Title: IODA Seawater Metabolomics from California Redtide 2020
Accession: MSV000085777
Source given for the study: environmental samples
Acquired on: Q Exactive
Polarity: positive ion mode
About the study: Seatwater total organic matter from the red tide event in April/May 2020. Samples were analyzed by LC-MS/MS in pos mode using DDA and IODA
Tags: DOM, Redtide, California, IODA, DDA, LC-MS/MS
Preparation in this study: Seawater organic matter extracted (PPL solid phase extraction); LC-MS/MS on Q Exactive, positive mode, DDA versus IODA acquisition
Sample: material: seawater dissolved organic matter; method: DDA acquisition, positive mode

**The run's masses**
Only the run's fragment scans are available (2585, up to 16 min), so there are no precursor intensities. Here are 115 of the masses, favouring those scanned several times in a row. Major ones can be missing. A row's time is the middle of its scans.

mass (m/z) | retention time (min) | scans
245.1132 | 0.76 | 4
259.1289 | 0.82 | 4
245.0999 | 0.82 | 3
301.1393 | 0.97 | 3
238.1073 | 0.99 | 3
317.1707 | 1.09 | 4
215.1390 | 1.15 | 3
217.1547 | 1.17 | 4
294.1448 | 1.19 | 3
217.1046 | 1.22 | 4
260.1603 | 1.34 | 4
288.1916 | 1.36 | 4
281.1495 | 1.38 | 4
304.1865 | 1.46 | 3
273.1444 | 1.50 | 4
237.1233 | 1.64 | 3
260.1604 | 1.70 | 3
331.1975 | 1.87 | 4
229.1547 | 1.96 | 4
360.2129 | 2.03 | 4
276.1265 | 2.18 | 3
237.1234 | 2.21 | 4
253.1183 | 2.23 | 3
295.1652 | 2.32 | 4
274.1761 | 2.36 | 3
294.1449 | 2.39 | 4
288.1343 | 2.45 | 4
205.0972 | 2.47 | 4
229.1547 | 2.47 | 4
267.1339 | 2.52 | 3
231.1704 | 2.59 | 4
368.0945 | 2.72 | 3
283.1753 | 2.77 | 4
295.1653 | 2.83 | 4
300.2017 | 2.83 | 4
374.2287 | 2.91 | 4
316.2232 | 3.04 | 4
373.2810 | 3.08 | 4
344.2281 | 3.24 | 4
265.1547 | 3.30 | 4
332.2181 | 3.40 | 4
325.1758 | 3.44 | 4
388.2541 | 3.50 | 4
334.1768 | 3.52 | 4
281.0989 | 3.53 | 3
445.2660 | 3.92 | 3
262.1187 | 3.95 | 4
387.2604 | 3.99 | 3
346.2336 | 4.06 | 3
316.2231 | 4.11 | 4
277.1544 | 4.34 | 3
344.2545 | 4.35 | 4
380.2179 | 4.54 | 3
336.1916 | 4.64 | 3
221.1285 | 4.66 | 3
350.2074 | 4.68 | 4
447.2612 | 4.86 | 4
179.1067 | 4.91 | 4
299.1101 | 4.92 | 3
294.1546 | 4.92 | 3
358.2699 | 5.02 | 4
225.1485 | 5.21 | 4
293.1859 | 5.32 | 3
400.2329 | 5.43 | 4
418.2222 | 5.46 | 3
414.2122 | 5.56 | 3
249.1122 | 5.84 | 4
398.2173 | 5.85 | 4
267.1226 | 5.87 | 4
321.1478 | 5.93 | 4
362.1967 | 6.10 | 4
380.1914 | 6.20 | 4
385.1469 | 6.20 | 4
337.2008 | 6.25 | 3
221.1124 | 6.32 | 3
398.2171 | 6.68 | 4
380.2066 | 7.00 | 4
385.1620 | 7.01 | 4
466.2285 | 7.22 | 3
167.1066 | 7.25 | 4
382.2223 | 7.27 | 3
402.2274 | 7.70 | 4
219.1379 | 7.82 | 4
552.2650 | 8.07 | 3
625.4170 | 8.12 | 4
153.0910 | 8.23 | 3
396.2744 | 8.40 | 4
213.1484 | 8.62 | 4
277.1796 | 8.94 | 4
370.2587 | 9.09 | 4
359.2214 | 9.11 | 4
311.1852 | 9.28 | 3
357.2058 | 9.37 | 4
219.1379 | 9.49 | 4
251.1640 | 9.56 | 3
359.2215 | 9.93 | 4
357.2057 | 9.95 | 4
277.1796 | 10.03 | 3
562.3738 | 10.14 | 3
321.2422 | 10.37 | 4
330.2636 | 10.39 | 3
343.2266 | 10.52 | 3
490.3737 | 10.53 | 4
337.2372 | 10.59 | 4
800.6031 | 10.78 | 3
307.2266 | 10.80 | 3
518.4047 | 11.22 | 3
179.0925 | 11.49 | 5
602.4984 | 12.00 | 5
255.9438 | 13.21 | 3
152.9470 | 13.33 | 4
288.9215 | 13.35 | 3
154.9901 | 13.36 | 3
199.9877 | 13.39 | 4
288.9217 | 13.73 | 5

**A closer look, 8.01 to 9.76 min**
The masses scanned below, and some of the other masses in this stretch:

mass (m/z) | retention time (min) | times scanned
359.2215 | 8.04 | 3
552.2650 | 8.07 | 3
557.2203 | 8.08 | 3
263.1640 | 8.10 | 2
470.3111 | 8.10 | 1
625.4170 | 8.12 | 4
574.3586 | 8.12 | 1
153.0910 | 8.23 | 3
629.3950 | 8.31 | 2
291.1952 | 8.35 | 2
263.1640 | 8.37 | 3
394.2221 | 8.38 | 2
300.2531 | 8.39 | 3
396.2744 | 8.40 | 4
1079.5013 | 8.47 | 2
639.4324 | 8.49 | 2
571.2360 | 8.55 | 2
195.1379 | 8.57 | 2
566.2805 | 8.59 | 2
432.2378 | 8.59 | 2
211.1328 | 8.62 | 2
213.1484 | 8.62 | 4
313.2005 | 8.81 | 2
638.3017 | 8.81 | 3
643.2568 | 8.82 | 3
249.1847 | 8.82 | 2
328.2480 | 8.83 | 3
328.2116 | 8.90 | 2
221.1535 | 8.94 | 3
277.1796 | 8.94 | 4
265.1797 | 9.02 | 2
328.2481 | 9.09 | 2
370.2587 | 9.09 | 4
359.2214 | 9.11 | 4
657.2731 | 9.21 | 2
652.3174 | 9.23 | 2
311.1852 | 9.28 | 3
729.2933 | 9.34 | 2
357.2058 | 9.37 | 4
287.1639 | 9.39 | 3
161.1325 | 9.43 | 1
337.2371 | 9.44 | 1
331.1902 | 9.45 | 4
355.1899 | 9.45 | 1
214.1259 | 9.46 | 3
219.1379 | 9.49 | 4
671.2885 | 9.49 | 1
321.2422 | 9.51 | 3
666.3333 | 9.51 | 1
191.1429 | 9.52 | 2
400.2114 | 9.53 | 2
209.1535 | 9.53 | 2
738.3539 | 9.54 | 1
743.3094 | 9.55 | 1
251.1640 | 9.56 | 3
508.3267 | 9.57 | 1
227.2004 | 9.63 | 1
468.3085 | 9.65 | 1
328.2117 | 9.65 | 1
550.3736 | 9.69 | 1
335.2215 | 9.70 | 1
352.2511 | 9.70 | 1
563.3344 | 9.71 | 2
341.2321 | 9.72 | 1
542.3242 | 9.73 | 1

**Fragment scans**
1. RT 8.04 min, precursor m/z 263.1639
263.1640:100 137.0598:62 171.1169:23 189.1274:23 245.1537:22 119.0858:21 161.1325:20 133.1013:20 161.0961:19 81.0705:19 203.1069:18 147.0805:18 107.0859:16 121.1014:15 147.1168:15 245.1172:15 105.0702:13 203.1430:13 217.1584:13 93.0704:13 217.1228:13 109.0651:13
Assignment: Composition C16H23O3+; not identified further. Confidence 1.00.
Annotated peaks: 81.0705 = C6H9+ | 93.0704 = C7H9+ | 105.0702 = C8H9+ | 107.0859 = C8H11+ | 109.0651 = C7H9O+ | 119.0858 = C9H11+ | 137.0598 = C8H9O2+ | 147.0805 = C10H11O+ | 147.1168 = C11H15+ | 161.0961 = C11H13O+ | 161.1325 = C12H17+ | 171.1169 = C13H15+ (C3H8O3 lost) | 189.1274 = C13H17O+ (C3H6O2 lost) | 203.1069 = C13H15O2+ (C3H8O lost) | 203.1430 = C14H19O+ (C2H4O2 lost) | 217.1228 = C14H17O2+ (C2H6O lost) | 217.1584 = C15H21O+ (CH2O2 lost) | 245.1537 = C16H21O2+ (H2O lost) | 263.1640 = C16H23O3+ (precursor)

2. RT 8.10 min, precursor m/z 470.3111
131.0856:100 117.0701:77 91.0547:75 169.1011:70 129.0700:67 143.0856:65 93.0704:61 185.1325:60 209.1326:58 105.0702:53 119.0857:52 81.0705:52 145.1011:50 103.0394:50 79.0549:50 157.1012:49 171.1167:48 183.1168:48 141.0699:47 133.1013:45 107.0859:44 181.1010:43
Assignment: Composition C25H44NO7+; not identified further. Confidence 0.99.
Annotated peaks: 79.0549 = C6H7+ | 81.0705 = C6H9+ | 91.0547 = C7H7+ | 93.0704 = C7H9+ | 103.0394 = C4H7O3+ | 105.0702 = C8H9+ | 107.0859 = C8H11+ | 117.0701 = C9H9+ | 119.0857 = C9H11+ | 129.0700 = C10H9+ | 141.0699 = C11H9+ | 143.0856 = C11H11+ | 157.1012 = C12H13+ | 169.1011 = C13H13+ | 171.1167 = C13H15+ | 181.1010 = C14H13+ | 183.1168 = C14H15+ | 185.1325 = C14H17+ | 209.1326 = C16H17+

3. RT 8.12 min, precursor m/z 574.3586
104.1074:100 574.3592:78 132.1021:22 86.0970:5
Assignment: Formula C29H51NO10 ([M+H]+), rings plus double bonds: 5. No structure assigned.
Annotated peaks: 86.0970 = C5H12N+ | 104.1074 = C5H14NO+ | 132.1021 = C6H14NO2+ | 574.3592 = C29H52NO10+ (precursor)

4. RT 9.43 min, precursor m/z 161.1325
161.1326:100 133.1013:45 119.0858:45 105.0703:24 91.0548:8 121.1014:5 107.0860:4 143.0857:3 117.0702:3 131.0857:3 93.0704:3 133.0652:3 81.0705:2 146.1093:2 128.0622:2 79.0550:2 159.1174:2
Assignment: Composition C12H17+; not identified further. Confidence 1.00.
Annotated peaks: 79.0550 = C6H7+ (C6H10 lost) | 81.0705 = C6H9+ (C6H8 lost) | 91.0548 = C7H7+ (C5H10 lost) | 93.0704 = C7H9+ (C5H8 lost) | 105.0703 = C8H9+ (C4H8 lost) | 107.0860 = C8H11+ (C4H6 lost) | 117.0702 = C9H9+ (C3H8 lost) | 119.0858 = C9H11+ (C3H6 lost) | 161.1326 = C12H17+ (precursor)

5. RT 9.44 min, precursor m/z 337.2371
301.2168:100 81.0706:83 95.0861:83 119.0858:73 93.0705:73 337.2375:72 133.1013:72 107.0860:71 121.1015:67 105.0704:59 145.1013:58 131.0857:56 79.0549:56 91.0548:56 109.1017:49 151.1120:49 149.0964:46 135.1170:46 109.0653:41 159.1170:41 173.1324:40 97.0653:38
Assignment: Composition C20H33O4+; not identified further. Confidence 1.00.
Annotated peaks: 79.0549 = C6H7+ | 81.0706 = C6H9+ | 91.0548 = C7H7+ | 93.0705 = C7H9+ | 95.0861 = C7H11+ | 97.0653 = C6H9O+ | 105.0704 = C8H9+ | 107.0860 = C8H11+ | 109.0653 = C7H9O+ | 109.1017 = C8H13+ | 119.0858 = C9H11+ | 135.1170 = C10H15+ | 149.0964 = C10H13O+ | 151.1120 = C10H15O+ | 159.1170 = C12H15+ | 173.1324 = C13H17+ | 301.2168 = C20H29O2+ (2 H2O lost) | 337.2375 = C20H33O4+ (precursor)

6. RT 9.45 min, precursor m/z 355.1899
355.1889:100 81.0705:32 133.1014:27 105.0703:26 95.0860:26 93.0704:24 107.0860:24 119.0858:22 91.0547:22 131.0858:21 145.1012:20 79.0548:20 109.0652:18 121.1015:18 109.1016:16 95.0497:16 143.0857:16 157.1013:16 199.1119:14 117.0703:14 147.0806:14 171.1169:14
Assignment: Level 3: related to the [M+H]+ ion of Canrenoic acid, CC12CCC(=O)C=C1C=CC1C2CCC2(C)C1CCC2(O)CCC(=O)O, with -H4 (-4.0313 Da). (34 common, 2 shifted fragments) Formula C22H26O4, [M+H]+. Probably four fewer hydrogens (two more double bonds or rings); the site is not known. The formula is firmer than the structure.
Annotated peaks: 79.0548 = C6H7+ | 81.0705 = C6H9+ | 91.0547 = C7H7+ | 93.0704 = C7H9+ | 95.0497 = C6H7O+ | 95.0860 = C7H11+ | 105.0703 = C8H9+ | 107.0860 = C8H11+ | 109.0652 = C7H9O+ | 117.0703 = C9H9+ | 119.0858 = C9H11+ | 143.0857 = C11H11+ | 147.0806 = C10H11O+ | 157.1013 = C12H13+ | 171.1169 = C13H15+ | 355.1889 = C22H27O4+ (precursor)

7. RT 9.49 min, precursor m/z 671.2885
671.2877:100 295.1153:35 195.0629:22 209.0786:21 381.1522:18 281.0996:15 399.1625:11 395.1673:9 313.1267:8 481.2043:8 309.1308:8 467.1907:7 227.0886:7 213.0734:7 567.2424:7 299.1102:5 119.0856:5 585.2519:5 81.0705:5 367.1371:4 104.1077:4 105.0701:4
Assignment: C30H48NaO15+; most likely C30H48O15 as [M+Na]+. No structure assigned. Confidence 0.94. Class: Carboxylic acids and derivatives.
Annotated peaks: 81.0705 = C6H9+ | 105.0701 = C8H9+ | 119.0856 = C9H11+ | 195.0629 = C8H12NaO4+ | 209.0786 = C9H14NaO4+ | 213.0734 = C8H14NaO5+ | 227.0886 = C9H16NaO5+ | 281.0996 = C12H18NaO6+ | 295.1153 = C13H20NaO6+ | 299.1102 = C12H20NaO7+ | 309.1308 = C14H22NaO6+ | 313.1267 = C13H22NaO7+ | 367.1371 = C16H24NaO8+ | 381.1522 = C17H26NaO8+ | 395.1673 = C18H28NaO8+ | 399.1625 = C17H28NaO9+ | 481.2043 = C22H34NaO10+ | 567.2424 = C26H40NaO12+ | 585.2519 = C26H42NaO13+ (C4H6O2 lost) | 671.2877 = C30H48NaO15+ (precursor)

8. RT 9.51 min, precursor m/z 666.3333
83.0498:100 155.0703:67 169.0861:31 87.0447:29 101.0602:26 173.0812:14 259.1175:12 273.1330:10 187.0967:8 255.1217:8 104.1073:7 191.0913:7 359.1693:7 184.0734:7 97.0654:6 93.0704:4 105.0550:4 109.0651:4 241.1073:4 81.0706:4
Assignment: Comes out with scan 7, and together they fit one molecule, C30H48O15, as [M+Na]+ there and [M+NH4]+ here. So this ion is probably C30H52NO15+.
Annotated peaks: 81.0706 = C6H9+ | 83.0498 = C5H7O+ | 87.0447 = C4H7O2+ | 93.0704 = C7H9+ | 97.0654 = C6H9O+ | 101.0602 = C5H9O2+ | 105.0550 = C4H9O3+ | 109.0651 = C7H9O+ | 155.0703 = C8H11O3+ | 169.0861 = C9H13O3+ | 173.0812 = C8H13O4+ | 187.0967 = C9H15O4+ | 191.0913 = C8H15O5+ | 241.1073 = C12H17O5+ | 259.1175 = C12H19O6+ | 273.1330 = C13H21O6+

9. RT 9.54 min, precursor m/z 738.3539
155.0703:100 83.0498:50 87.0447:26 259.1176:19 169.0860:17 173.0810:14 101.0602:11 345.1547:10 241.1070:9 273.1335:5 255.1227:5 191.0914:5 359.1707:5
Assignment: C33H56NO17+; most likely C33H52O17 as [M+NH4]+. No structure assigned. Confidence 0.98.
Annotated peaks: 83.0498 = C5H7O+ | 87.0447 = C4H7O2+ | 101.0602 = C5H9O2+ | 155.0703 = C8H11O3+ | 169.0860 = C9H13O3+ | 173.0810 = C8H13O4+ | 191.0914 = C8H15O5+ | 241.1070 = C12H17O5+ | 255.1227 = C13H19O5+ | 259.1176 = C12H19O6+ | 273.1335 = C13H21O6+ | 345.1547 = C16H25O8+ | 359.1707 = C17H27O8+

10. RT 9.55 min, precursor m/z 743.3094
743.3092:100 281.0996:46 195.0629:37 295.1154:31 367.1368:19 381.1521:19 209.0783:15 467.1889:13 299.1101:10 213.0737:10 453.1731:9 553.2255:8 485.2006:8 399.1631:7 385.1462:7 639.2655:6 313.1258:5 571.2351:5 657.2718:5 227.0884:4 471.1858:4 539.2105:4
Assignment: Appears at about the same time as scan 9, and together they fit one molecule, C33H52O17, as [M+NH4]+ there and [M+Na]+ here. So this ion is probably C33H52NaO17+.
Possible structures for C33H52O17 [M+Na]+ (probability): COC(=O)CC(C)OC(=O)CC(C)OC(=O)CC(C)OC(=O)CC(C)OC(=O)CC(C)OC(=O)CC(C)OC(=O)CC(C)OC(=O)CC(C)O (in silico): 16% | not listed: 84%
Annotated peaks: 195.0629 = C8H12NaO4+ | 209.0783 = C9H14NaO4+ | 213.0737 = C8H14NaO5+ | 227.0884 = C9H16NaO5+ | 281.0996 = C12H18NaO6+ | 295.1154 = C13H20NaO6+ | 299.1101 = C12H20NaO7+ | 313.1258 = C13H22NaO7+ | 367.1368 = C16H24NaO8+ | 381.1521 = C17H26NaO8+ | 385.1462 = C16H26NaO9+ | 399.1631 = C17H28NaO9+ | 453.1731 = C20H30NaO10+ | 467.1889 = C21H32NaO10+ | 485.2006 = C21H34NaO11+ | 539.2105 = C24H36NaO12+ | 553.2255 = C25H38NaO12+ | 571.2351 = C25H40NaO13+ | 639.2655 = C31H43O14+ | 657.2718 = C29H46NaO15+ (C4H6O2 lost) | 743.3092 = C33H52NaO17+ (precursor)

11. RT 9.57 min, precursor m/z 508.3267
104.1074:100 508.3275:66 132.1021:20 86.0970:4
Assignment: Composition C28H46NO7+; not identified further. Confidence 0.93.
Annotated peaks: 86.0970 = C5H12N+ | 104.1074 = C5H14NO+ | 132.1021 = C6H14NO2+ | 508.3275 = C28H46NO7+ (precursor)

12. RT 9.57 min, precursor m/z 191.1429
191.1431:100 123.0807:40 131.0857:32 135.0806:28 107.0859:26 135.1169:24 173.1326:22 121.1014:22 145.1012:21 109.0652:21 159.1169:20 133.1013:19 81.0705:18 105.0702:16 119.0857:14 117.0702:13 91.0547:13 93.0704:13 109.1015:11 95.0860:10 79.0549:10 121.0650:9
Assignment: Composition C13H19O+; not identified further. Confidence 1.00.
Annotated peaks: 79.0549 = C6H7+ | 81.0705 = C6H9+ | 91.0547 = C7H7+ | 93.0704 = C7H9+ (C6H10O lost) | 95.0860 = C7H11+ (C6H8O lost) | 105.0702 = C8H9+ (C5H10O lost) | 107.0859 = C8H11+ (C5H8O lost) | 109.0652 = C7H9O+ (C6H10 lost) | 109.1015 = C8H13+ (C5H6O lost) | 117.0702 = C9H9+ (C4H10O lost) | 119.0857 = C9H11+ (C4H8O lost) | 121.0650 = C8H9O+ (C5H10 lost) | 123.0807 = C8H11O+ (C5H8 lost) | 135.0806 = C9H11O+ (C4H8 lost) | 135.1169 = C10H15+ (C3H4O lost) | 159.1169 = C12H15+ (CH4O lost) | 173.1326 = C13H17+ (H2O lost) | 191.1431 = C13H19O+ (precursor)

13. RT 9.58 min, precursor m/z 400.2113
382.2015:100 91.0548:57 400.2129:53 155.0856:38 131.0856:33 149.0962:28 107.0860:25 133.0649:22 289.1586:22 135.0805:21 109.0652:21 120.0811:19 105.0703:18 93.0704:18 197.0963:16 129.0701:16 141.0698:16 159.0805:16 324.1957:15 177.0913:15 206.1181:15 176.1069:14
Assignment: Composition C23H30NO5+; not identified further. Confidence 0.99.
Annotated peaks: 91.0548 = C7H7+ | 93.0704 = C7H9+ | 105.0703 = C8H9+ | 107.0860 = C8H11+ | 109.0652 = C7H9O+ | 120.0811 = C8H10N+ | 129.0701 = C10H9+ | 133.0649 = C9H9O+ | 135.0805 = C9H11O+ | 141.0698 = C11H9+ | 149.0962 = C10H13O+ | 155.0856 = C12H11+ | 159.0805 = C11H11O+ | 176.1069 = C11H14NO+ | 177.0913 = C11H13O2+ | 197.0963 = C14H13O+ | 206.1181 = C12H16NO2+ | 289.1586 = C21H21O+ | 324.1957 = C21H26NO2+ (C2H4O3 lost) | 382.2015 = C23H28NO4+ (H2O lost) | 400.2129 = C23H30NO5+ (precursor)

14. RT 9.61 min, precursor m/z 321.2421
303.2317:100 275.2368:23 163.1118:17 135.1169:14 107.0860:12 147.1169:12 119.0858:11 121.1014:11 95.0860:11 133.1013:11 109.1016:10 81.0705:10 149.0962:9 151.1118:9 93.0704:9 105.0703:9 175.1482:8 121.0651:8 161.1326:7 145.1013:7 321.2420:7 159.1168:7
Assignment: C20H33O3+; most likely C20H32O3 as [M+H]+. No structure assigned. Confidence 0.89.
Possible structures for C20H32O3 [M+H]+ (probability): 12,15-Epoxy-13,14-dimethyloctadeca-12,14,16-trienoic acid, CC=Cc1oc(CCCCCCCCCCC(=O)O)c(C)c1C: 37% | 6-Oxocativic acid, CC1=CC(=O)C2C(C)(C)CCCC2(C)C1CCC(C)CC(=O)O: 6% | not listed: 57%
Annotated peaks: 81.0705 = C6H9+ | 93.0704 = C7H9+ | 95.0860 = C7H11+ | 105.0703 = C8H9+ | 107.0860 = C8H11+ | 109.1016 = C8H13+ | 119.0858 = C9H11+ | 121.0651 = C8H9O+ | 135.1169 = C10H15+ | 147.1169 = C11H15+ | 149.0962 = C10H13O+ | 151.1118 = C10H15O+ | 159.1168 = C12H15+ | 161.1326 = C12H17+ | 163.1118 = C11H15O+ | 175.1482 = C13H19+ | 275.2368 = C19H31O+ (CH2O2 lost) | 303.2317 = C20H31O2+ (H2O lost) | 321.2420 = C20H33O3+ (precursor)

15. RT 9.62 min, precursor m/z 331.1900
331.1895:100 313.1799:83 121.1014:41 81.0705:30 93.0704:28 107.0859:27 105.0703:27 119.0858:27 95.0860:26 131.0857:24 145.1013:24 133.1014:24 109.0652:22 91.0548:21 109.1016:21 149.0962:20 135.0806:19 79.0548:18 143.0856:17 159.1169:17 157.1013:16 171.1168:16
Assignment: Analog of 5-[2-(furan-3-yl)ethyl]-8a-(hydroxymethyl)-5,6-dimethyl-3,4,4a,6,7,8-hexahydronaphthalene-1-carboxylic acid (CC1CCC2(CO)C(C(=O)O)=CCCC2C1(C)CCc1ccoc1); mass difference -2.0157, -H2. (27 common, 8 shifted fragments) Ion C20H27O4+, neutral C20H26O4. The link is tentative.
Annotated peaks: 79.0548 = C6H7+ | 81.0705 = C6H9+ | 91.0548 = C7H7+ | 93.0704 = C7H9+ | 95.0860 = C7H11+ | 105.0703 = C8H9+ | 107.0859 = C8H11+ | 109.1016 = C8H13+ | 119.0858 = C9H11+ | 135.0806 = C9H11O+ | 143.0856 = C11H11+ | 149.0962 = C10H13O+ | 157.1013 = C12H13+ | 159.1169 = C12H15+ | 171.1168 = C13H15+ | 313.1799 = C20H25O3+ (H2O lost) | 331.1895 = C20H27O4+ (precursor)

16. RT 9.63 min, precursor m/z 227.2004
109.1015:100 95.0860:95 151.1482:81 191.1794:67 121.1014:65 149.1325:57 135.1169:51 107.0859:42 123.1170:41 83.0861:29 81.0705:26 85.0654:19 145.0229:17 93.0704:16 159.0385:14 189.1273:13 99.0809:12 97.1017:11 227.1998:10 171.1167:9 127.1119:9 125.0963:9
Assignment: Composition C14H27O2+; not identified further. Confidence 1.00.
Annotated peaks: 81.0705 = C6H9+ | 83.0861 = C6H11+ | 85.0654 = C5H9O+ | 93.0704 = C7H9+ | 95.0860 = C7H11+ | 97.1017 = C7H13+ | 99.0809 = C6H11O+ | 107.0859 = C8H11+ | 109.1015 = C8H13+ | 123.1170 = C9H15+ | 125.0963 = C8H13O+ | 127.1119 = C8H15O+ | 149.1325 = C11H17+ | 151.1482 = C11H19+ (C3H8O2 lost) | 191.1794 = C14H23+ (2 H2O lost) | 227.1998 = C14H27O2+ (precursor)

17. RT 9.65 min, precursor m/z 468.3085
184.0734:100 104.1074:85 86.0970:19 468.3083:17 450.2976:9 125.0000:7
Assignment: Level 3: LPC 14:0 | C22H46NO7P | [M+H]+.
Annotated peaks: 86.0970 = C5H12N+ | 104.1074 = C5H14NO+ | 125.0000 = C2H6O4P+ | 184.0734 = C5H15NO4P+ | 450.2976 = C22H45NO6P+ (H2O lost) | 468.3083 = C22H47NO7P+ (precursor)

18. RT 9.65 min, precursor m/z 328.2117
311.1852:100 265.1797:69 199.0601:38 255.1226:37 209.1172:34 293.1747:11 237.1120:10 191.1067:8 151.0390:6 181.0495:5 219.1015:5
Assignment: C17H30NO5+; most likely C17H26O5 as [M+NH4]+. No structure assigned. Confidence 0.95.
Annotated peaks: 151.0390 = C8H7O3+ | 199.0601 = C9H11O5+ | 209.1172 = C12H17O3+ | 255.1226 = C13H19O5+ (C4H11N lost) | 265.1797 = C16H25O3+ (CH5NO2 lost) | 293.1747 = C17H25O4+ (H2O + NH3 lost) | 311.1852 = C17H27O5+ (NH3 lost)

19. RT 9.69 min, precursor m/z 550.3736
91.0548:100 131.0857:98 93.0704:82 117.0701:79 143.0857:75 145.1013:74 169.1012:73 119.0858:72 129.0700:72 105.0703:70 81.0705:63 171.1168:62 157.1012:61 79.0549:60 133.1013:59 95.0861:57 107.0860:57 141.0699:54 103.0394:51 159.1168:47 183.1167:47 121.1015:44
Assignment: Composition C31H52NO7+; not identified further. Confidence 0.93.
Annotated peaks: 79.0549 = C6H7+ | 81.0705 = C6H9+ | 91.0548 = C7H7+ | 93.0704 = C7H9+ | 95.0861 = C7H11+ | 103.0394 = C4H7O3+ | 105.0703 = C8H9+ | 107.0860 = C8H11+ | 117.0701 = C9H9+ | 119.0858 = C9H11+ | 129.0700 = C10H9+ | 141.0699 = C11H9+ | 143.0857 = C11H11+ | 157.1012 = C12H13+ | 159.1168 = C12H15+ | 169.1012 = C13H13+ | 171.1168 = C13H15+ | 183.1167 = C14H15+

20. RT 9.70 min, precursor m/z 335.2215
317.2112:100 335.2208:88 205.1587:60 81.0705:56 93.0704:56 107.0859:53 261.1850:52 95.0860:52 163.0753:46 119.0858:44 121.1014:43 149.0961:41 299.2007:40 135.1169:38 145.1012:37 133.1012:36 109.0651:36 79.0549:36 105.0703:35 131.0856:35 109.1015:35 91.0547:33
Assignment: Composition C20H31O4+; not identified further. Confidence 1.00.
Possible structures for C20H30O4 [M+H]+ (probability): bicyclo-PGE2, CCCCC1C(=O)CCC2C(CC=CCCCC(=O)O)C(=O)CC12: 7% | CC(C)C1(O)C=C2C(=O)CC3C(C)(C(=O)O)CCCC3(C)C2CC1: 5% | not listed: 88%
Annotated peaks: 79.0549 = C6H7+ | 81.0705 = C6H9+ | 91.0547 = C7H7+ | 93.0704 = C7H9+ | 95.0860 = C7H11+ | 105.0703 = C8H9+ | 107.0859 = C8H11+ | 109.0651 = C7H9O+ | 109.1015 = C8H13+ | 119.0858 = C9H11+ | 135.1169 = C10H15+ | 149.0961 = C10H13O+ | 163.0753 = C10H11O2+ | 205.1587 = C14H21O+ | 261.1850 = C17H25O2+ (C3H6O2 lost) | 299.2007 = C20H27O2+ (2 H2O lost) | 317.2112 = C20H29O3+ (H2O lost) | 335.2208 = C20H31O4+ (precursor)

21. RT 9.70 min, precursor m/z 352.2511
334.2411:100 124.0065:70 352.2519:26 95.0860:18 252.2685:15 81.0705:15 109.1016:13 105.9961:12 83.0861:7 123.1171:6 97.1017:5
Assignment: C17H38NO4S+; most likely C17H37NO4S as [M+H]+. No structure assigned. Confidence 0.98. Class: Organic sulfonic acids and derivatives.
Annotated peaks: 81.0705 = C6H9+ | 83.0861 = C6H11+ | 95.0860 = C7H11+ | 97.1017 = C7H13+ | 105.9961 = C2H4NO2S+ | 109.1016 = C8H13+ | 123.1171 = C9H15+ | 124.0065 = C2H6NO3S+ | 252.2685 = C17H34N+ | 334.2411 = C17H36NO3S+ (H2O lost) | 352.2519 = C17H38NO4S+ (precursor)

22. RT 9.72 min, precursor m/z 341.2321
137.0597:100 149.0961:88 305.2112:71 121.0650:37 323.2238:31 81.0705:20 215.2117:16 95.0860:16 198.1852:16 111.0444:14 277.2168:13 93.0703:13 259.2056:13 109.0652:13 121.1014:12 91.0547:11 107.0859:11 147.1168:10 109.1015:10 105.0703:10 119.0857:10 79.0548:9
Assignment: Composition C19H33O5+; not identified further. Confidence 1.00.
Annotated peaks: 79.0548 = C6H7+ | 81.0705 = C6H9+ | 91.0547 = C7H7+ | 93.0703 = C7H9+ | 95.0860 = C7H11+ | 105.0703 = C8H9+ | 107.0859 = C8H11+ | 109.0652 = C7H9O+ | 109.1015 = C8H13+ | 111.0444 = C6H7O2+ | 119.0857 = C9H11+ | 121.0650 = C8H9O+ | 137.0597 = C8H9O2+ | 147.1168 = C11H15+ | 149.0961 = C10H13O+ | 259.2056 = C18H27O+ | 277.2168 = C18H29O2+ (CH2O2 + H2O lost) | 305.2112 = C19H29O3+ (2 H2O lost)

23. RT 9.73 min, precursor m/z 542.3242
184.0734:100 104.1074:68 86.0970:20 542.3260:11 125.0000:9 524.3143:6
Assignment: LPC 20:5, C28H48NO7P, [M+H]+; lysophosphatidylcholine by its class-specific fragments.
Annotated peaks: 86.0970 = C5H12N+ | 104.1074 = C5H14NO+ | 125.0000 = C2H6O4P+ | 184.0734 = C5H15NO4P+ | 524.3143 = C28H47NO6P+ (H2O lost) | 542.3260 = C28H49NO7P+ (precursor)

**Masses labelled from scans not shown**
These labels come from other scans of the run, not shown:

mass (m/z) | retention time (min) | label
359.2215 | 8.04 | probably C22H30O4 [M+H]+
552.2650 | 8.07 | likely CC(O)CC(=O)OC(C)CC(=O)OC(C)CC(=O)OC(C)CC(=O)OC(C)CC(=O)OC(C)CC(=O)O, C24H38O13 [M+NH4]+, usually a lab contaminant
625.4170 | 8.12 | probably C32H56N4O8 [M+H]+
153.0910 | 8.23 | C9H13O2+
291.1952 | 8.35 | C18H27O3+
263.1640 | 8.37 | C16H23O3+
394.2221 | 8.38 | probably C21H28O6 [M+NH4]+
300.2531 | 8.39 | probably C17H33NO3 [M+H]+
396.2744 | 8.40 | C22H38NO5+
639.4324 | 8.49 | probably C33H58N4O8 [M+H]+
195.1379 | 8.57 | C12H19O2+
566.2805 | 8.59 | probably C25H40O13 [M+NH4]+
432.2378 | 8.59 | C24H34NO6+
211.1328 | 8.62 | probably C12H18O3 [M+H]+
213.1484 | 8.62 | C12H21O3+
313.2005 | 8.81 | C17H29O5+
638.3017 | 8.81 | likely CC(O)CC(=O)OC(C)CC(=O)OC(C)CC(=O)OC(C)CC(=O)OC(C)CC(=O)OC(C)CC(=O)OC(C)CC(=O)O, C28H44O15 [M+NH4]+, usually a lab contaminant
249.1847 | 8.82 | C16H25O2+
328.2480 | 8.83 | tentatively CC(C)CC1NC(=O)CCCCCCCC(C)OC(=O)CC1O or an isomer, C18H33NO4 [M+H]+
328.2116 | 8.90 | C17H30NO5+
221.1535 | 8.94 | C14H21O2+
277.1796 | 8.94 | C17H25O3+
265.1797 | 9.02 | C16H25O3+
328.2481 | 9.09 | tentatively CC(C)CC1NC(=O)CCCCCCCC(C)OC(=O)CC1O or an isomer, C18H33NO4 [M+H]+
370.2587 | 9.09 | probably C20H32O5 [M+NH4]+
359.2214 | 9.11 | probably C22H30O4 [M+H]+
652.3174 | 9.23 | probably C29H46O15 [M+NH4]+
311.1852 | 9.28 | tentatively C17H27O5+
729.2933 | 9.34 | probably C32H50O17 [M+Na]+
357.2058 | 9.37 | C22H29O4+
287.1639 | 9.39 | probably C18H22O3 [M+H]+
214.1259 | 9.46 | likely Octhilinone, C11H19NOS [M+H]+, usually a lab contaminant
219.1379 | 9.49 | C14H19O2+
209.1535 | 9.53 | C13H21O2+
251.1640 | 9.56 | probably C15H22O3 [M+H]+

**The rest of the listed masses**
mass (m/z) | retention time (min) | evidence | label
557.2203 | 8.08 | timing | probably [M+Na]+ of the molecule that gives 552.2650 (C24H38O13), usually a lab contaminant
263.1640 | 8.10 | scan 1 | C16H23O3+
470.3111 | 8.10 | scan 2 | C25H44NO7+
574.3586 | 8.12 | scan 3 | probably C29H51NO10 [M+H]+
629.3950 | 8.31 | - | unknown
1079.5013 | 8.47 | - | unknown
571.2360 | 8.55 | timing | probably [M+Na]+ of the molecule that gives 566.2805 (C25H40O13)
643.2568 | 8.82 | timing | probably [M+Na]+ of the molecule that gives 638.3017 (C28H44O15), usually a lab contaminant
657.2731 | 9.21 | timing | probably [M+Na]+ of the molecule that gives 652.3174 (C29H46O15)
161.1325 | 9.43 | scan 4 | C12H17+
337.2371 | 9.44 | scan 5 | C20H33O4+
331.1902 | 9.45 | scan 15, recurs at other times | C20H27O4+ (perhaps background, or a peak's tail)
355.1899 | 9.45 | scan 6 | probably C22H26O4 [M+H]+
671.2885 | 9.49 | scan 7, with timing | probably [M+Na]+ of the molecule that gives 666.3333 (C30H48O15)
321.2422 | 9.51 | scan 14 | probably C20H32O3 [M+H]+
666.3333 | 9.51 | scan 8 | probably C30H48O15 [M+NH4]+
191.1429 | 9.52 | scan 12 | C13H19O+
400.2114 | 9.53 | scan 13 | C23H30NO5+
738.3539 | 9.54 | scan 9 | probably C33H52O17 [M+NH4]+
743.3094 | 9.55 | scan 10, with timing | probably [M+Na]+ of the molecule that gives 738.3539 (C33H52O17)
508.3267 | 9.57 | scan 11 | C28H46NO7+
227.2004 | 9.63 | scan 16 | C14H27O2+
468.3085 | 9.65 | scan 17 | LPC 14:0, C22H46NO7P [M+H]+
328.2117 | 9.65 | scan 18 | probably C17H26O5 [M+NH4]+
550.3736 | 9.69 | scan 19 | C31H52NO7+
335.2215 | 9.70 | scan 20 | C20H31O4+
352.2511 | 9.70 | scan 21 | probably C17H37NO4S [M+H]+
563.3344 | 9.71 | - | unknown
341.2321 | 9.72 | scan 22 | C19H33O5+
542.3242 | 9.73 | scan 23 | LPC 20:5, C28H48NO7P [M+H]+

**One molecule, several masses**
- At 8.07 min, 2 masses probably come from one molecule, likely CC(O)CC(=O)OC(C)CC(=O)OC(C)CC(=O)OC(C)CC(=O)OC(C)CC(=O)OC(C)CC(=O)O (C24H38O13), usually a lab contaminant: 552.2650 [M+NH4]+ and 557.2203 [M+Na]+.
- At 8.59 min, 2 masses probably come from one molecule, C25H40O13: 566.2805 [M+NH4]+ and 571.2360 [M+Na]+.
- At 8.81 min, 2 masses probably come from one molecule, likely CC(O)CC(=O)OC(C)CC(=O)OC(C)CC(=O)OC(C)CC(=O)OC(C)CC(=O)OC(C)CC(=O)OC(C)CC(=O)O (C28H44O15), usually a lab contaminant: 638.3017 [M+NH4]+ and 643.2568 [M+Na]+.
- At 9.23 min, 2 masses probably come from one molecule, C29H46O15: 652.3174 [M+NH4]+ and 657.2731 [M+Na]+.
- At 9.51 min, 2 masses probably come from one molecule, C30H48O15: 666.3333 [M+NH4]+ and 671.2885 [M+Na]+.
- At 9.54 min, 2 masses probably come from one molecule, C33H52O17: 738.3539 [M+NH4]+ and 743.3094 [M+Na]+.